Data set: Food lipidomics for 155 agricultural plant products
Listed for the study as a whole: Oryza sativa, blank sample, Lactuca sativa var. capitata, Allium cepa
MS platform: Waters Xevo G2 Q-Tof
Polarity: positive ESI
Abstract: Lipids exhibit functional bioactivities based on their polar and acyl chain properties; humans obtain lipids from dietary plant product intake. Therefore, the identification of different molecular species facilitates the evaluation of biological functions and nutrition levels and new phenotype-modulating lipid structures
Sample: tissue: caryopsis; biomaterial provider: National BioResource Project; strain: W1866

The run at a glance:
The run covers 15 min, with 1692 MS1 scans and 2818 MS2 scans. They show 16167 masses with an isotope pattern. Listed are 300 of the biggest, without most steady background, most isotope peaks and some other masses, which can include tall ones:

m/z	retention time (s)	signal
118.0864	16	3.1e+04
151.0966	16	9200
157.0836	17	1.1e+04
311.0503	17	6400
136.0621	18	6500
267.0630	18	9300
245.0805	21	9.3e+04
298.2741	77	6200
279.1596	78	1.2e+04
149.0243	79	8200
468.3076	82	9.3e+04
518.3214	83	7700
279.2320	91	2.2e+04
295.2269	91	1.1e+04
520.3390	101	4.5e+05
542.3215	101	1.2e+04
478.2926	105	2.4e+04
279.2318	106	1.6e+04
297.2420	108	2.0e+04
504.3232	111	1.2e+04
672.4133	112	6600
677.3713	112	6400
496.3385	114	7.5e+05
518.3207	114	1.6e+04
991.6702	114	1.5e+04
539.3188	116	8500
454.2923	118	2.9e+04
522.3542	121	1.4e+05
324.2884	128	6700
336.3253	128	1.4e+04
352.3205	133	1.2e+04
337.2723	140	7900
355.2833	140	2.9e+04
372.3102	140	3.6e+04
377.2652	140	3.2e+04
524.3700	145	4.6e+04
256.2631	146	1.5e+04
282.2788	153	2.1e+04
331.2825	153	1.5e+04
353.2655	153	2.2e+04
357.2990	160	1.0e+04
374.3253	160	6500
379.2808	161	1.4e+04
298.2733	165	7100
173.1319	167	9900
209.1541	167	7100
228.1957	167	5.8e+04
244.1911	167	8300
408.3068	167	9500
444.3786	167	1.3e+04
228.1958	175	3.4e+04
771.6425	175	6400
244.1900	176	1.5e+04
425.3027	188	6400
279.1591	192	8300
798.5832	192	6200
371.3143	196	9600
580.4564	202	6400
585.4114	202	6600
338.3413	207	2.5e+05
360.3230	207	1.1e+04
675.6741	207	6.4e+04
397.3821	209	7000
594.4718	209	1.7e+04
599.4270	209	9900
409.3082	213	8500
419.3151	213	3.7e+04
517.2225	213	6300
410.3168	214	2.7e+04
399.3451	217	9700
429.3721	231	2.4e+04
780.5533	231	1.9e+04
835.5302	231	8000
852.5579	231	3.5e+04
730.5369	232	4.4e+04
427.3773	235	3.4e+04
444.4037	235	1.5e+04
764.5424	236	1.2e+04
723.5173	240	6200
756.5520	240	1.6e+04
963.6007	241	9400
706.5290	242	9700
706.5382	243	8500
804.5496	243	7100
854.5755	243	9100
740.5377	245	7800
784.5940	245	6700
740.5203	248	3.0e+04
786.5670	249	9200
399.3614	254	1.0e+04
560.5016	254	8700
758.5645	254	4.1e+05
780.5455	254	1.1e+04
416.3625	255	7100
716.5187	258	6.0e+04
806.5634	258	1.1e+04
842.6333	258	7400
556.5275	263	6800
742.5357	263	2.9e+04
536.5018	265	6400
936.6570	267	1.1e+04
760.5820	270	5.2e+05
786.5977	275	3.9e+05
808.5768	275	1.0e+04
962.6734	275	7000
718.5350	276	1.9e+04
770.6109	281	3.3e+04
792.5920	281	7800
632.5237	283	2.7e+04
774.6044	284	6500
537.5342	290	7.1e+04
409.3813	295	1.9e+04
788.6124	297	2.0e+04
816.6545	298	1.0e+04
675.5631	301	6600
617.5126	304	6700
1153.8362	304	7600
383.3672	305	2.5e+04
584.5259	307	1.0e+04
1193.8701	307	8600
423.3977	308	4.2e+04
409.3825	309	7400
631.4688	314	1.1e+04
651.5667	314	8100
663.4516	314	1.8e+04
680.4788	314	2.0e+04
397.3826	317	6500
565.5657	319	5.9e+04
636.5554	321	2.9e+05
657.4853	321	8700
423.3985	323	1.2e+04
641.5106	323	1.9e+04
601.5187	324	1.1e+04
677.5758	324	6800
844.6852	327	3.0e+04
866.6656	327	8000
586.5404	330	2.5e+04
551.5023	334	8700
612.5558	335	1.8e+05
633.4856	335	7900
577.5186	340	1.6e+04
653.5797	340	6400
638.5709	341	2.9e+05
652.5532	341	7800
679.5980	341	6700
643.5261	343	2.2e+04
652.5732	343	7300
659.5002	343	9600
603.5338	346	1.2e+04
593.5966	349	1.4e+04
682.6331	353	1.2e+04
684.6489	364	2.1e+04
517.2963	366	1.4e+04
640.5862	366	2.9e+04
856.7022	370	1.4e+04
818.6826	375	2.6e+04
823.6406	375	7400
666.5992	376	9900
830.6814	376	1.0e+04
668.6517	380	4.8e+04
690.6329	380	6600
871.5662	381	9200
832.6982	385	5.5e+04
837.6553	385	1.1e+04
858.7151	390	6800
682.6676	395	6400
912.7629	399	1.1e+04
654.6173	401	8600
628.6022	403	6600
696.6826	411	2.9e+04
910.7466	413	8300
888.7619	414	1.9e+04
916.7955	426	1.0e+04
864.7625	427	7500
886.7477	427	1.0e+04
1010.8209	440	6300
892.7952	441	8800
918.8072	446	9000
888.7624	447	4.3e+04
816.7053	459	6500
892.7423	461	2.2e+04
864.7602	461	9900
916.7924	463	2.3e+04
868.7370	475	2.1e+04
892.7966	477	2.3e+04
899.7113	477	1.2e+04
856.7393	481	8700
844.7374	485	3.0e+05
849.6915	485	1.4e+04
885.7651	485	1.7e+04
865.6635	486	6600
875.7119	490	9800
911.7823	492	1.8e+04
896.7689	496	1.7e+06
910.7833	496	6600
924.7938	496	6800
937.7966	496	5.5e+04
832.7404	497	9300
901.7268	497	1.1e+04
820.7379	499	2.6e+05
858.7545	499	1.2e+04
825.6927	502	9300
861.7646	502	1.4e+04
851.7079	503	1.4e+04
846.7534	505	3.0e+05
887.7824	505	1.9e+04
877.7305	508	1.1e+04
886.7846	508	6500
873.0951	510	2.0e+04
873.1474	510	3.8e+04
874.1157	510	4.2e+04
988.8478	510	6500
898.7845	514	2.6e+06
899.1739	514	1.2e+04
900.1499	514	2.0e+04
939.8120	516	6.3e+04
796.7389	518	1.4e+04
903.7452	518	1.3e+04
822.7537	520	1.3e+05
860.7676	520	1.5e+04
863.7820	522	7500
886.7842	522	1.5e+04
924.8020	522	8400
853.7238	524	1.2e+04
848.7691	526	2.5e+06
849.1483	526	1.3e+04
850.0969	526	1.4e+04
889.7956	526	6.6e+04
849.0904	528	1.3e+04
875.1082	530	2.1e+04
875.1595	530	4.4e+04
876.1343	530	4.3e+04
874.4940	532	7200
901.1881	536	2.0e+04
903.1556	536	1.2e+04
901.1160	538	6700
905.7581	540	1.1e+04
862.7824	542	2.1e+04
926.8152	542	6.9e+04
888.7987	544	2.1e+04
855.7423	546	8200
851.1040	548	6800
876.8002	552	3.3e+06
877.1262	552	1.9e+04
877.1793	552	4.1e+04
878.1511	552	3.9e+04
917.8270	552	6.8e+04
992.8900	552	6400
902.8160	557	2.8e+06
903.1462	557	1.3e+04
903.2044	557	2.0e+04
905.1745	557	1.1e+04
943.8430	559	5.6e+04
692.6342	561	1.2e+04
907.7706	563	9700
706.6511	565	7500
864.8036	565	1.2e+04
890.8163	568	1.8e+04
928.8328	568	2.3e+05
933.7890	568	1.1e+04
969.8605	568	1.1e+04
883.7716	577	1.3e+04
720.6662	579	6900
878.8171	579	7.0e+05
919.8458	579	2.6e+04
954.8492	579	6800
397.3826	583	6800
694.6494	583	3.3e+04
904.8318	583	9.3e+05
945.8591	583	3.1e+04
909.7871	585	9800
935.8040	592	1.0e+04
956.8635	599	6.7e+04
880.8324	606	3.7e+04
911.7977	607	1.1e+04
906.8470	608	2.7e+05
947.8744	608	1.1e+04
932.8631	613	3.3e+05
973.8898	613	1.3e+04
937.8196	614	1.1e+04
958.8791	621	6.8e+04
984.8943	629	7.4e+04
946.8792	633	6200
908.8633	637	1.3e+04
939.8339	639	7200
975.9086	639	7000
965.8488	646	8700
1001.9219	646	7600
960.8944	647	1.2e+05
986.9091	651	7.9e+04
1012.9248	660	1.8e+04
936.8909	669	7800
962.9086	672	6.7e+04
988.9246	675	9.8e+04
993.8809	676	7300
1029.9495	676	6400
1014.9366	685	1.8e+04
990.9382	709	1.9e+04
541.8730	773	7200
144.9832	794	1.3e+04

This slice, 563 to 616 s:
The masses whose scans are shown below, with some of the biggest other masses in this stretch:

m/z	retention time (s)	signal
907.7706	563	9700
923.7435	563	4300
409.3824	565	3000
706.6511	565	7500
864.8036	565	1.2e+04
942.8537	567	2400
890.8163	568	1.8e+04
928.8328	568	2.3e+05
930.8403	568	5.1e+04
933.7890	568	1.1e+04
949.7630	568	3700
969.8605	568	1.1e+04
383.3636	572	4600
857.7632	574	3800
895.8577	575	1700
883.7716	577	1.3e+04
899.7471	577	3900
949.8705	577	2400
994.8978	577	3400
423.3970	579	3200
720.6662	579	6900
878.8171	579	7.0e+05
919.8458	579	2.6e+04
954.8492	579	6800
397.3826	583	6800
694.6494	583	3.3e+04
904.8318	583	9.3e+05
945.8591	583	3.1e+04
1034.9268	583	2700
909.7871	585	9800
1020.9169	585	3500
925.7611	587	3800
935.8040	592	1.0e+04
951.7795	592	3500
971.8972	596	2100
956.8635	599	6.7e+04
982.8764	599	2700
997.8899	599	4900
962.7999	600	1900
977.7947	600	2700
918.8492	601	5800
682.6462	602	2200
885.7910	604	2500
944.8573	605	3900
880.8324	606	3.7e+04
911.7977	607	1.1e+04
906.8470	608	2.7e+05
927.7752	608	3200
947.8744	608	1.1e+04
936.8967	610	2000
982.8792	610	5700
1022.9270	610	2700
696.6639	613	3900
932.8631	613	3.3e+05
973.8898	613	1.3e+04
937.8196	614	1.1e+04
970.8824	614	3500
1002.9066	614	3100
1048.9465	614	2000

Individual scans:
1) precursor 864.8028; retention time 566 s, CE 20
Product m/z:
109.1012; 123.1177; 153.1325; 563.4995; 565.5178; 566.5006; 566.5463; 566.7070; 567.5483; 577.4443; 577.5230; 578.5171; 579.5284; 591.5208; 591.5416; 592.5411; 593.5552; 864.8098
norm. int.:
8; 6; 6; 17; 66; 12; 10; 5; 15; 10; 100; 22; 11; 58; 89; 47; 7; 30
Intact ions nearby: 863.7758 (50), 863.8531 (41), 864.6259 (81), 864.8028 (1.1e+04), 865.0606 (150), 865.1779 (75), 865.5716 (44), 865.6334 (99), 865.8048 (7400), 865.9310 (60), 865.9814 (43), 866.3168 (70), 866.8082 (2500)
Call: The ion is C54H106NO6+. A better scan would help confirm this.

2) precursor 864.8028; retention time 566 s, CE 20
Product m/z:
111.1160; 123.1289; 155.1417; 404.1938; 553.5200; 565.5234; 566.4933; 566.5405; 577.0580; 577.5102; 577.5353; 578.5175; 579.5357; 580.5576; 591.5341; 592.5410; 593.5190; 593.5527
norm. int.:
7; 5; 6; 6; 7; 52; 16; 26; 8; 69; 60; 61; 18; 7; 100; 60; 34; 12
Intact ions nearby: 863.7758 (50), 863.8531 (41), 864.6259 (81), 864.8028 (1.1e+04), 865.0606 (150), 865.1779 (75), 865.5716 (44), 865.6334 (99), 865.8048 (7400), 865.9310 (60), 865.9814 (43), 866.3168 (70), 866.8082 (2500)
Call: The ion is C54H106NO6+. Class: Glycerolipids. A better scan would help confirm this.
Peak assignments: m/z 111.1160 C8H15+; m/z 553.5200 C35H69O4+; m/z 578.5175 C36H68NO4+; m/z 579.5357 C37H71O4+; m/z 591.5341 C38H71O4+; m/z 593.5527 C38H73O4+

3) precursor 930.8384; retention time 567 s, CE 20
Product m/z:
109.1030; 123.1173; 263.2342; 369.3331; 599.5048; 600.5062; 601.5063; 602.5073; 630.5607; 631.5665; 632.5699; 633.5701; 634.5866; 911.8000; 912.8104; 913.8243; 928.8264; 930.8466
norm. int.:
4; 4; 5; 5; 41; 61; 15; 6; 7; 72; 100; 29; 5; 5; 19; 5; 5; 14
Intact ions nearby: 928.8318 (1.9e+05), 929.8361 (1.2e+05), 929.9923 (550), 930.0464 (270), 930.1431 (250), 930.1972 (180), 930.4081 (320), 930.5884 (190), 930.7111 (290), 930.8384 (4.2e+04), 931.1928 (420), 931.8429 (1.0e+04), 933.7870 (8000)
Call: The ion is C59H110NO6+. Class: Glycerolipids. What was isolated is the M+2 isotope of that ion.

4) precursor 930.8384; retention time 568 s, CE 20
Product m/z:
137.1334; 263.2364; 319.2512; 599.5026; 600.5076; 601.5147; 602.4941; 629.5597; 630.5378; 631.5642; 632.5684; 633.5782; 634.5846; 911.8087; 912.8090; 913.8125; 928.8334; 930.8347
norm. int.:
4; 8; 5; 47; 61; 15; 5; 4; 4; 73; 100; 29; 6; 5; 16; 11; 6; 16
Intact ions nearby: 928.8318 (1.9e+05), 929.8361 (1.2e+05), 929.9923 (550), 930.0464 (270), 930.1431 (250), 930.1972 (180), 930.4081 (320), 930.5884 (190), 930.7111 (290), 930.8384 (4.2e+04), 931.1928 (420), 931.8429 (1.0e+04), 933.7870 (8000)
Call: The ion is C59H110NO6+. What was isolated is the M+2 isotope of that ion.

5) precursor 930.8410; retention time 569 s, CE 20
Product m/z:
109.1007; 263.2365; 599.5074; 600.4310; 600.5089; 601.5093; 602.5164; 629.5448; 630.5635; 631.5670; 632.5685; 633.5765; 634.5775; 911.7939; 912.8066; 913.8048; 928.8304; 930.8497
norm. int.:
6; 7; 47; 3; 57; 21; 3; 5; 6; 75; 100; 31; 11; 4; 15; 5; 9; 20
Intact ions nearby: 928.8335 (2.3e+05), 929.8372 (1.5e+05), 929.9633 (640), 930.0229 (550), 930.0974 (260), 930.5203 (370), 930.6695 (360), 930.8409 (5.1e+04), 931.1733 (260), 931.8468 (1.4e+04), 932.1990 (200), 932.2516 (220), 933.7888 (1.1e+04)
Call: The ion is C59H110NO6+. Class: Glycerolipids. What was isolated is the M+2 isotope of that ion.

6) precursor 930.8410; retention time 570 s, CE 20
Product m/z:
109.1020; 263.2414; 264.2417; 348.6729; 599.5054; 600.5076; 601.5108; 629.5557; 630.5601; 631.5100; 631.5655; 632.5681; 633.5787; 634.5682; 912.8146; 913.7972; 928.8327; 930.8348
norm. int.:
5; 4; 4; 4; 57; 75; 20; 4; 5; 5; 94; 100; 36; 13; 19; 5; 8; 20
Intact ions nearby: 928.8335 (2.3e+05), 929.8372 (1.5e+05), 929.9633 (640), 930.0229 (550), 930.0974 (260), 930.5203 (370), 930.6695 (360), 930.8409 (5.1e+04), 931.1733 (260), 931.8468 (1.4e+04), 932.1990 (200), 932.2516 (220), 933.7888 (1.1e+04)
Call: The ion is C59H110NO6+. What was isolated is the M+2 isotope of that ion.

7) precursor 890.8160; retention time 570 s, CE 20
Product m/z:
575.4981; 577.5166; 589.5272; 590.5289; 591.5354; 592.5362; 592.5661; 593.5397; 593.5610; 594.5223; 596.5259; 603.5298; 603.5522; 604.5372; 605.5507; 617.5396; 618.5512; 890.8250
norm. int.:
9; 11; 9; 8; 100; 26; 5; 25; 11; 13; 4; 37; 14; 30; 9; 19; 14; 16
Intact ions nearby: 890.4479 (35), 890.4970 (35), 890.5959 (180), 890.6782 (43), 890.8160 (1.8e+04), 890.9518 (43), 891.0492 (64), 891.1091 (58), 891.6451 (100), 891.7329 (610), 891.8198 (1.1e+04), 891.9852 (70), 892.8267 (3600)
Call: The ion is C56H108NO6+.

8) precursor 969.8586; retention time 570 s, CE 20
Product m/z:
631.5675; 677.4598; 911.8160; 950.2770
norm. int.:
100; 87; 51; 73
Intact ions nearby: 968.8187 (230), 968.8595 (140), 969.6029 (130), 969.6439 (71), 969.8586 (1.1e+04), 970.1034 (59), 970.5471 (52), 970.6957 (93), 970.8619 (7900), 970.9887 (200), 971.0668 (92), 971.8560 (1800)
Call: The ion is C61H113N2O6+. Another ion of the same compound would help confirm this.

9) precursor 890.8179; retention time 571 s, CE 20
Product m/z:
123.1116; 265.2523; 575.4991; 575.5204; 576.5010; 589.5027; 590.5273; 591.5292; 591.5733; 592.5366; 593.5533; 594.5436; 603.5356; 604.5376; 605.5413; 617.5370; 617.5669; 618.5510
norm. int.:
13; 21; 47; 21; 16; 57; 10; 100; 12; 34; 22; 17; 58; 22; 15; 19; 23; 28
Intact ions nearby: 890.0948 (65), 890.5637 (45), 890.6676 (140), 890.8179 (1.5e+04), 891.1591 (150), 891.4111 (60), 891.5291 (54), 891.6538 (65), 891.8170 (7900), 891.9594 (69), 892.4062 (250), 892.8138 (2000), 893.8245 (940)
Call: The ion is C56H108NO6+. A better scan would help confirm this.

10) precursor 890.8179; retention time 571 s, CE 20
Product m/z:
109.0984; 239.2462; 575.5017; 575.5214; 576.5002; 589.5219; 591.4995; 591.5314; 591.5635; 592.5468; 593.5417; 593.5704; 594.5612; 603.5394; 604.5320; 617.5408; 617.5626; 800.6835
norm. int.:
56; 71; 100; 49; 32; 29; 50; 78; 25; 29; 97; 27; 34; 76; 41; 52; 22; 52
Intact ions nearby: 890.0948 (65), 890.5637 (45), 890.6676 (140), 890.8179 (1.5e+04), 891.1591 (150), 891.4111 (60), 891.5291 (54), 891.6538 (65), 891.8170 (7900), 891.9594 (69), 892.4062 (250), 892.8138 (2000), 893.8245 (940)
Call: The ion is C56H108NO6+.

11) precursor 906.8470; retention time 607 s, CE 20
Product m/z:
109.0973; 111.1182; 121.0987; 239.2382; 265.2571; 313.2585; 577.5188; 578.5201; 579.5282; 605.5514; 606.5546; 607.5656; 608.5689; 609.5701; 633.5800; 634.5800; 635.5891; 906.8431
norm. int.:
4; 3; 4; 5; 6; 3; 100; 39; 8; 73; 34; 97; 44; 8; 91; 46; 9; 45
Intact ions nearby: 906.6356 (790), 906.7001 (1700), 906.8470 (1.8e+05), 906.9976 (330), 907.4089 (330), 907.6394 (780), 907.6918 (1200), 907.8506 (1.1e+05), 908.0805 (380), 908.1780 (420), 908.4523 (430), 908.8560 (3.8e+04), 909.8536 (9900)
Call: The ion is C57H112NO6+. Class: Glycerolipids.
Peak assignments: m/z 239.2382 C16H31O+; m/z 577.5188 C37H69O4+; m/z 605.5514 C39H73O4+; m/z 607.5656 C39H75O4+; m/z 633.5800 C41H77O4+; m/z 634.5800 C40H76NO4+; m/z 906.8431 precursor

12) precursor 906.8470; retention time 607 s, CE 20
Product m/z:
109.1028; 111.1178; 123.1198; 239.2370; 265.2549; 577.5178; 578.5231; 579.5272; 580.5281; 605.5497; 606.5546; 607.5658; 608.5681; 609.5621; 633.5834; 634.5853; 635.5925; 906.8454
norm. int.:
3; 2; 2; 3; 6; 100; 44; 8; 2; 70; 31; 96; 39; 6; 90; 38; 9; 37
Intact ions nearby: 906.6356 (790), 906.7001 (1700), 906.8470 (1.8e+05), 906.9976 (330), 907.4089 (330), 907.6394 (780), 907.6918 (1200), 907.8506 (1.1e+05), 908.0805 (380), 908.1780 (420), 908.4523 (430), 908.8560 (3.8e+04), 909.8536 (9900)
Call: Lipid: TG 54:1 (C57H108O6, [M+NH4]+). Only the total of carbons and double bonds is known.
Peak assignments: m/z 577.5178 C37H69O4+; m/z 605.5497 C39H73O4+; m/z 607.5658 C39H75O4+; m/z 633.5834 C41H77O4+; m/z 906.8454 precursor

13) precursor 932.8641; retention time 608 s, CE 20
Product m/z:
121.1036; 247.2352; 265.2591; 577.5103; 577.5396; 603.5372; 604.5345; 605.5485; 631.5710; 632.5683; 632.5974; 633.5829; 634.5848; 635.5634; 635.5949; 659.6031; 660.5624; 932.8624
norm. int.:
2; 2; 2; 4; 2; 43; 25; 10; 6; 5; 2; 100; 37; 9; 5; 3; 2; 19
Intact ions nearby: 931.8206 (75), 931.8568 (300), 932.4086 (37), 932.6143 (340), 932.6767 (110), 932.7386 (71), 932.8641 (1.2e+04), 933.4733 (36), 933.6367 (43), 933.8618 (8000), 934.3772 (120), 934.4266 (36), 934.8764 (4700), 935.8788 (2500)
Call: Lipid: TG 56:2 (C59H110O6, [M+NH4]+).
Peak assignments: m/z 603.5372 C39H71O4+; m/z 605.5485 C39H73O4+; m/z 633.5829 C41H77O4+; m/z 635.5634 C40H75O5+; m/z 635.5949 C41H79O4+; m/z 932.8624 precursor

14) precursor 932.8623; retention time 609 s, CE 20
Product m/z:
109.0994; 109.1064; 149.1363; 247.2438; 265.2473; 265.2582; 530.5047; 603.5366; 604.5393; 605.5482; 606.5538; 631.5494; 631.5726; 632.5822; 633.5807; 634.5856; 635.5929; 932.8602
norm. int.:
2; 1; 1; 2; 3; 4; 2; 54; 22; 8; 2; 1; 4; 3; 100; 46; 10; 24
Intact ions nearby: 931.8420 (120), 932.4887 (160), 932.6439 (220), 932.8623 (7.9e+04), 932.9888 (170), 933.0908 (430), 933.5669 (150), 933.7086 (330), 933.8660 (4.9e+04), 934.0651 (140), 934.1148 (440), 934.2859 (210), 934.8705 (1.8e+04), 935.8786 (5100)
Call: [M+NH4]+ of TG 56:2, C59H110O6 (rule-based lipid annotation).
Peak assignments: m/z 603.5366 C39H71O4+; m/z 605.5482 C39H73O4+; m/z 633.5807 C41H77O4+; m/z 932.8602 precursor

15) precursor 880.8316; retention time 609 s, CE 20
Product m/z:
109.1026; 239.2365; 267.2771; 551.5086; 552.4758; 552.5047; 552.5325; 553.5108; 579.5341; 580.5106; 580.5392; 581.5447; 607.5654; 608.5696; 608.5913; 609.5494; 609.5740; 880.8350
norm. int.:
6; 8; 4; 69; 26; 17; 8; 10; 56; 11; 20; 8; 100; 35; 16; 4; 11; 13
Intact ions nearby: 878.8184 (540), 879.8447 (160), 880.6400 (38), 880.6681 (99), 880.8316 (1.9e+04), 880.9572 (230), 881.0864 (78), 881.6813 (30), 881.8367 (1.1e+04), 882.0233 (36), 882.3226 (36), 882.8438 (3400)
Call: [M+NH4]+ of TG 52:0, C55H106O6 (rule-based lipid annotation).
Peak assignments: m/z 239.2365 C16H31O+; m/z 552.5325 C35H70NO3+; m/z 579.5341 C37H71O4+; m/z 607.5654 C39H75O4+; m/z 880.8350 precursor

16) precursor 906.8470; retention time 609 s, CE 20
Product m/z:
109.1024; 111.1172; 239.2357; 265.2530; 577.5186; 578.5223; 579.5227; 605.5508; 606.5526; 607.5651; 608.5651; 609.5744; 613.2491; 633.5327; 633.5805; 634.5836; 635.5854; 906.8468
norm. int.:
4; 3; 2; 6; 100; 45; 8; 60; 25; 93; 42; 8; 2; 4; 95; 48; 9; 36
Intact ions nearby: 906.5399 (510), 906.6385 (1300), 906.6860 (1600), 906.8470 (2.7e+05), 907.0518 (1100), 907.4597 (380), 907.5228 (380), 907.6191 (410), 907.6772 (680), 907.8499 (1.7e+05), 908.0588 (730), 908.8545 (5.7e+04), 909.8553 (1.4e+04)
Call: Lipid: TG 54:1 (C57H108O6, [M+NH4]+).
Peak assignments: m/z 265.2530 C18H33O+; m/z 577.5186 C37H69O4+; m/z 605.5508 C39H73O4+; m/z 607.5651 C39H75O4+; m/z 633.5805 C41H77O4+; m/z 906.8468 precursor

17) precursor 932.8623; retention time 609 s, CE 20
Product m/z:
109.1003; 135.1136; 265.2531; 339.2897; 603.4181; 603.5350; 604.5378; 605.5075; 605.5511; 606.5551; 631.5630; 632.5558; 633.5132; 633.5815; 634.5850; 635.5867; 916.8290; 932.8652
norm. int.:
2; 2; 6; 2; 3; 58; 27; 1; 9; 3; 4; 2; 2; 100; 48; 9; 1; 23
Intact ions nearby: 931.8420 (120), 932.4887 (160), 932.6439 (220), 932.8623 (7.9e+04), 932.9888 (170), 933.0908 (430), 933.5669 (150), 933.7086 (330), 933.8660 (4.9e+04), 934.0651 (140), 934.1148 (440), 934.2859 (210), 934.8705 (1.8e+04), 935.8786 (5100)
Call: Lipid: TG 56:2 (C59H110O6, [M+NH4]+).
Peak assignments: m/z 265.2531 C18H33O+; m/z 603.5350 C39H71O4+; m/z 605.5511 C39H73O4+; m/z 633.5815 C41H77O4+; m/z 932.8652 precursor

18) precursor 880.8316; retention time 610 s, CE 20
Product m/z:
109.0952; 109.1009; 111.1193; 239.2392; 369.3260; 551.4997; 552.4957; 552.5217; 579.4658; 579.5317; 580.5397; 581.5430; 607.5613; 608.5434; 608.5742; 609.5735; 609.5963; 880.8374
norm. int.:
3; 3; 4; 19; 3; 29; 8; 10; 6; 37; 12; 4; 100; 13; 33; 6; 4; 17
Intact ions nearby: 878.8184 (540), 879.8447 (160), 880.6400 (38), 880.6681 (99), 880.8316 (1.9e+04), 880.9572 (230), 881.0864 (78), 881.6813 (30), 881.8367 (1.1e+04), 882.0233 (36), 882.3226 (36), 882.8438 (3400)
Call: [M+NH4]+ of TG 52:0, C55H106O6 (rule-based lipid annotation). Sum composition; the individual chains are not resolved.
Peak assignments: m/z 552.4957 C34H66NO4+; m/z 579.5317 C37H71O4+; m/z 880.8374 precursor

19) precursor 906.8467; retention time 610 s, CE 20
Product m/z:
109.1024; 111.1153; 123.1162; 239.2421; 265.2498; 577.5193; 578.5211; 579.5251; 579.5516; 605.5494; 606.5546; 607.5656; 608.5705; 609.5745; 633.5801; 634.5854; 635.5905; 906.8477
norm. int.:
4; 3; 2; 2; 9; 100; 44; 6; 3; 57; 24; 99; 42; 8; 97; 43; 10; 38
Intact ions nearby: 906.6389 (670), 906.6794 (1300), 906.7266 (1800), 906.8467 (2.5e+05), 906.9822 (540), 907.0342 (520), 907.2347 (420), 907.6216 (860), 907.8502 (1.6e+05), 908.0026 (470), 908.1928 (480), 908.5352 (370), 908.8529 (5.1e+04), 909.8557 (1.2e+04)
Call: [M+NH4]+ of TG 54:1, C57H108O6 (rule-based lipid annotation).
Peak assignments: m/z 577.5193 C37H69O4+; m/z 605.5494 C39H73O4+; m/z 607.5656 C39H75O4+; m/z 633.5801 C41H77O4+; m/z 906.8477 precursor

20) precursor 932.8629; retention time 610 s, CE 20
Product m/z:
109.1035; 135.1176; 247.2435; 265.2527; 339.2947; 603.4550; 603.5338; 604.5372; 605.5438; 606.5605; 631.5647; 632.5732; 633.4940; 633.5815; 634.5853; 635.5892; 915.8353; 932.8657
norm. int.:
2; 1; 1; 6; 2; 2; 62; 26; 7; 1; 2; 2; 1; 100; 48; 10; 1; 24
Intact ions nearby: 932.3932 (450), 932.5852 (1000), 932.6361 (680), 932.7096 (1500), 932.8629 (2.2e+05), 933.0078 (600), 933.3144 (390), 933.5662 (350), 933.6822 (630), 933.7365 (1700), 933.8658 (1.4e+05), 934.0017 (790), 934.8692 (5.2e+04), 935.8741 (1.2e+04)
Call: [M+NH4]+ of TG 56:2, C59H110O6 (rule-based lipid annotation).
Peak assignments: m/z 265.2527 C18H33O+; m/z 603.5338 C39H71O4+; m/z 633.5815 C41H77O4+; m/z 932.8657 precursor

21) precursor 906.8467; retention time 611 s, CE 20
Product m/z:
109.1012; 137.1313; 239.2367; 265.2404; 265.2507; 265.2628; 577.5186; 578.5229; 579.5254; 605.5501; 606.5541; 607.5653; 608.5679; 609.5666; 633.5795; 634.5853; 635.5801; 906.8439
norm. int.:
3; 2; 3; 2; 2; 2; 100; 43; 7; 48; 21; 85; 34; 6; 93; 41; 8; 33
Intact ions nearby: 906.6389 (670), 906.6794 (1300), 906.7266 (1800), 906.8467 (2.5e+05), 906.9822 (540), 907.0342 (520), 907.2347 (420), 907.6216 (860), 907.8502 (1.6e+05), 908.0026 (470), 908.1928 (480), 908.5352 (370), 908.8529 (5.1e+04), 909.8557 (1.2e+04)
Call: Lipid: TG 54:1 (C57H108O6, [M+NH4]+). Only the total of carbons and double bonds is known.
Peak assignments: m/z 577.5186 C37H69O4+; m/z 605.5501 C39H73O4+; m/z 607.5653 C39H75O4+; m/z 633.5795 C41H77O4+; m/z 906.8439 precursor

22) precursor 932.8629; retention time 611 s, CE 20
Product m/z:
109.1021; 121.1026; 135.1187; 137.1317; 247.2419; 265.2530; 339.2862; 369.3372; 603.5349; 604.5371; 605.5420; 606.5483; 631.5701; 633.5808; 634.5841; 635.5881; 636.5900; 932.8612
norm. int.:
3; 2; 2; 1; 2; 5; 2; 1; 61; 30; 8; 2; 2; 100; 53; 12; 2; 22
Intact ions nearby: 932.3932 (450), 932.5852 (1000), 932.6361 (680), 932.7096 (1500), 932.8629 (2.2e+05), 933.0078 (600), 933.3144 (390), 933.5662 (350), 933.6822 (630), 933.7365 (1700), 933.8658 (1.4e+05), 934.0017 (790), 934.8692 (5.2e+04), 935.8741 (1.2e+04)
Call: triacylglycerol; TG 56:2; C59H110O6; [M+NH4]+.
Peak assignments: m/z 265.2530 C18H33O+; m/z 603.5349 C39H71O4+; m/z 633.5808 C41H77O4+; m/z 932.8612 precursor

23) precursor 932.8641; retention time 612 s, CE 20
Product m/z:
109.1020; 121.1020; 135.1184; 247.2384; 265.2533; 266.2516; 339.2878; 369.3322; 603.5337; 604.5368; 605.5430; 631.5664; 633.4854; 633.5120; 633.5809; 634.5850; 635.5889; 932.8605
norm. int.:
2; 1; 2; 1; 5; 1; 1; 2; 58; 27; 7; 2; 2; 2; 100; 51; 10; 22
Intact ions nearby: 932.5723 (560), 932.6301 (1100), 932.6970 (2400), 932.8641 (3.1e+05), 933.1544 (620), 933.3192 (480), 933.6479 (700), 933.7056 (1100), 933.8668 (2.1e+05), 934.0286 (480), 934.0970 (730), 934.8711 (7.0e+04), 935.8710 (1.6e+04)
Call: [M+NH4]+ of TG 56:2, C59H110O6 (rule-based lipid annotation).
Peak assignments: m/z 265.2533 C18H33O+; m/z 603.5337 C39H71O4+; m/z 633.5809 C41H77O4+; m/z 932.8605 precursor

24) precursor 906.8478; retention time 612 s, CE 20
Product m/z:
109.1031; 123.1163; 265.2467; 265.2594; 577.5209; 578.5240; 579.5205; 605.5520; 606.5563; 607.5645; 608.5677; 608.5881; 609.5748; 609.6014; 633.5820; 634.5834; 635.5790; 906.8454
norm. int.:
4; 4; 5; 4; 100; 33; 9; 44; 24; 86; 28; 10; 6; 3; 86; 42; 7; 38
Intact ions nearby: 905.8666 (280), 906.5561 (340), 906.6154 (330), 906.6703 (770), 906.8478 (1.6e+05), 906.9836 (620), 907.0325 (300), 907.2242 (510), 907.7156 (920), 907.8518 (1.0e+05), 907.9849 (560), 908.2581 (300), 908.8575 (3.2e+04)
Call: Level 3: TG 54:1 | C57H108O6 | [M+NH4]+.
Peak assignments: m/z 577.5209 C37H69O4+; m/z 605.5520 C39H73O4+; m/z 607.5645 C39H75O4+; m/z 633.5820 C41H77O4+; m/z 906.8454 precursor

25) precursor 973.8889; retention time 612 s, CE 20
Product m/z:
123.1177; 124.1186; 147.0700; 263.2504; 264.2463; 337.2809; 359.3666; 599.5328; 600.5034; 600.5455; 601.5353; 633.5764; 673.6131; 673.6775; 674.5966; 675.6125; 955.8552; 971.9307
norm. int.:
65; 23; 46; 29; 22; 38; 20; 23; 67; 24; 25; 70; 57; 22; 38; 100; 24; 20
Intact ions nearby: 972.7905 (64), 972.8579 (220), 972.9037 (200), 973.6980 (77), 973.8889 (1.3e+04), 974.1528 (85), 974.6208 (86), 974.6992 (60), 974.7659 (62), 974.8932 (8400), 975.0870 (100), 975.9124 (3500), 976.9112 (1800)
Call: The ion is C61H117N2O6+. Another ion of the same compound would help confirm this.
Peak assignments: m/z 123.1177 C9H15+; m/z 359.3666 C26H47+; m/z 599.5328 C35H71N2O5+; m/z 633.5764 C36H77N2O6+; m/z 673.6131 C44H81O4+; m/z 674.5966 C42H78N2O4+•; m/z 675.6125 C43H81NO4+•; m/z 955.8552 C61H113NO6+•

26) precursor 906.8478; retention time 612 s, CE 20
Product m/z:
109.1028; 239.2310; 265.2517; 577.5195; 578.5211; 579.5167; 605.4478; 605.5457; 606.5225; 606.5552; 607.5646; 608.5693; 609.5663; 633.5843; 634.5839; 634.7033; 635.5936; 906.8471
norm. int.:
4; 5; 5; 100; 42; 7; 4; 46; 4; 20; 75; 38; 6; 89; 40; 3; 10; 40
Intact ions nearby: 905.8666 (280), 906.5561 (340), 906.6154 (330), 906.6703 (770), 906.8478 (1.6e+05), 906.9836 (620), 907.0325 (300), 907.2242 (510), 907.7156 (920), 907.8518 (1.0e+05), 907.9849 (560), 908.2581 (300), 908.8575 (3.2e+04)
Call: [M+NH4]+ of TG 54:1, C57H108O6 (rule-based lipid annotation).
Peak assignments: m/z 265.2517 C18H33O+; m/z 577.5195 C37H69O4+; m/z 607.5646 C39H75O4+; m/z 633.5843 C41H77O4+; m/z 906.8471 precursor

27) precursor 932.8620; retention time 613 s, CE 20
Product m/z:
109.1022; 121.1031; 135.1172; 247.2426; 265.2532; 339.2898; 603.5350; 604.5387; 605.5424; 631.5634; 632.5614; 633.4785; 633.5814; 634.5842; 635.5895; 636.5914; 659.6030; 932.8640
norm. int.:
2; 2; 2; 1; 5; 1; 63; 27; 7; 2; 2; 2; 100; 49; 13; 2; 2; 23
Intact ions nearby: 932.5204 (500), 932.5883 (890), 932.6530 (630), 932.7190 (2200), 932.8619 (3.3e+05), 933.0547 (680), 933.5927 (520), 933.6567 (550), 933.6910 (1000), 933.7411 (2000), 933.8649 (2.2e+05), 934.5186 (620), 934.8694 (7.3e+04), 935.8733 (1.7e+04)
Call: [M+NH4]+ of TG 56:2, C59H110O6 (rule-based lipid annotation).
Peak assignments: m/z 265.2532 C18H33O+; m/z 603.5350 C39H71O4+; m/z 633.5814 C41H77O4+; m/z 932.8640 precursor

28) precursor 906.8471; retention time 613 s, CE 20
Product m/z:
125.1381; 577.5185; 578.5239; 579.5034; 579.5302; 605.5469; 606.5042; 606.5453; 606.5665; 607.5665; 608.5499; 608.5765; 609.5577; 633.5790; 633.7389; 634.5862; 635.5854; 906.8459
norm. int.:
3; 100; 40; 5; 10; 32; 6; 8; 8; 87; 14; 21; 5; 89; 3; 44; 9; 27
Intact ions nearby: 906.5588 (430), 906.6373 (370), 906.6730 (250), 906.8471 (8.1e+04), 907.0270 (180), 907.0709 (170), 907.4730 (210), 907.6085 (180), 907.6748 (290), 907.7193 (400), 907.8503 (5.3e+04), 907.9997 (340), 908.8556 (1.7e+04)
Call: Lipid: TG 54:1 (C57H108O6, [M+NH4]+).
Peak assignments: m/z 577.5185 C37H69O4+; m/z 606.5453 C38H72NO4+; m/z 607.5665 C39H75O4+; m/z 633.5790 C41H77O4+; m/z 906.8459 precursor

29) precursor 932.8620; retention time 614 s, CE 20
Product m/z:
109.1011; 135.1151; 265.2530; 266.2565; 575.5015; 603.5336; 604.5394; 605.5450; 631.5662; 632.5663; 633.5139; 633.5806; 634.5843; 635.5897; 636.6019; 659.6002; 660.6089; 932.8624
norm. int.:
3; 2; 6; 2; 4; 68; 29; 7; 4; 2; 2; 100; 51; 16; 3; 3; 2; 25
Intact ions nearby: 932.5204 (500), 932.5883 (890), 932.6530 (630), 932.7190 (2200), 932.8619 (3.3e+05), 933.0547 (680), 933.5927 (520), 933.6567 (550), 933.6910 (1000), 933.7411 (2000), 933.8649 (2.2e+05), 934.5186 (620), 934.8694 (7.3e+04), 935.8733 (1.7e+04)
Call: [M+NH4]+ of TG 56:2, C59H110O6 (rule-based lipid annotation).
Peak assignments: m/z 265.2530 C18H33O+; m/z 575.5015 C37H67O4+; m/z 603.5336 C39H71O4+; m/z 633.5806 C41H77O4+; m/z 932.8624 precursor

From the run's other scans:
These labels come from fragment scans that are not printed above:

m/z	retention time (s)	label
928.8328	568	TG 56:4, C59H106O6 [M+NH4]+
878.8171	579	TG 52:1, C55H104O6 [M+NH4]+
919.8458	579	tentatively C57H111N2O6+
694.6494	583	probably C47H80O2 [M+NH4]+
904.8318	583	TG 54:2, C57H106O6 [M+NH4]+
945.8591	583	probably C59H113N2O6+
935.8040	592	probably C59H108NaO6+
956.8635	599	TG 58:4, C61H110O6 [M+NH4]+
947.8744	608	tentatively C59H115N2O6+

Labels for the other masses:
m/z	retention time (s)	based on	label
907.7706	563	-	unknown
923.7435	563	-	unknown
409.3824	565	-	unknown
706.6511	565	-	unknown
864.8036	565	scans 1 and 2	probably C54H106NO6+
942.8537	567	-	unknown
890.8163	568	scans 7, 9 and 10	probably C56H108NO6+
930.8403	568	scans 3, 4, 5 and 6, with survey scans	probably an isotope peak of 928.8328
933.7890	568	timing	probably [M+Na]+ of the molecule that gives 928.8328 (TG 56:4)
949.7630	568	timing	probably [M+K]+ of the molecule that gives 928.8328 (TG 56:4)
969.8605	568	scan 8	probably C61H113N2O6+
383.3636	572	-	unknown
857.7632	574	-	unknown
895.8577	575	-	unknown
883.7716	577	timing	probably [M+Na]+ of the molecule that gives 878.8171 (TG 52:1)
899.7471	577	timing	probably [M+K]+ of the molecule that gives 878.8171 (TG 52:1)
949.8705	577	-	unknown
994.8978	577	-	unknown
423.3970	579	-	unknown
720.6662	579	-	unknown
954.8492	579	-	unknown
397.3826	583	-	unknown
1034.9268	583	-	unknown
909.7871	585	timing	probably [M+Na]+ of the molecule that gives 904.8318 (TG 54:2)
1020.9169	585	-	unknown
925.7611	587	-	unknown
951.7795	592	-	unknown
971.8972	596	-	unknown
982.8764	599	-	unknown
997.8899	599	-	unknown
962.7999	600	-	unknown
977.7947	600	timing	probably [M+K]+ of the molecule that gives 956.8635 (TG 58:4)
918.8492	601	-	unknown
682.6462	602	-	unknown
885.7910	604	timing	probably [M+Na]+ of the molecule that gives 880.8324 (TG 52:0)
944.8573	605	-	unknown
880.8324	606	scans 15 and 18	TG 52:0, C55H106O6 [M+NH4]+
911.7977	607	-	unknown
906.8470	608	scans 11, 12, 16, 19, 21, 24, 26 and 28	TG 54:1, C57H108O6 [M+NH4]+
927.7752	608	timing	probably [M+K]+ of the molecule that gives 906.8470 (TG 54:1)
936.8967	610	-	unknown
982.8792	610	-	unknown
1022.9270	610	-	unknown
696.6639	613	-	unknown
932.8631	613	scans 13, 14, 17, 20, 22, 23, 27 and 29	TG 56:2, C59H110O6 [M+NH4]+
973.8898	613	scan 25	probably C61H117N2O6+
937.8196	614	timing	probably [M+Na]+ of the molecule that gives 932.8631 (TG 56:2)
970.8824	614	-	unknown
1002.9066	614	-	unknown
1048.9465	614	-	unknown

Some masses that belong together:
- At 568 s, 3 masses probably come from one molecule, TG 56:4 (C59H106O6): 928.8328 [M+NH4]+, 933.7890 [M+Na]+ and 949.7630 [M+K]+.
- At 579 s, 3 masses probably come from one molecule, TG 52:1 (C55H104O6): 878.8171 [M+NH4]+, 883.7716 [M+Na]+ and 899.7471 [M+K]+.
- At 583 s, 2 masses probably come from one molecule, TG 54:2 (C57H106O6): 904.8318 [M+NH4]+ and 909.7871 [M+Na]+.
- At 599 s, 2 masses probably come from one molecule, TG 58:4 (C61H110O6): 956.8635 [M+NH4]+ and 977.7947 [M+K]+.
- At 606 s, 2 masses probably come from one molecule, TG 52:0 (C55H106O6): 880.8324 [M+NH4]+ and 885.7910 [M+Na]+.
- At 608 s, 2 masses probably come from one molecule, TG 54:1 (C57H108O6): 906.8470 [M+NH4]+ and 927.7752 [M+K]+.
- At 613 s, 2 masses probably come from one molecule, TG 56:2 (C59H110O6): 932.8631 [M+NH4]+ and 937.8196 [M+Na]+.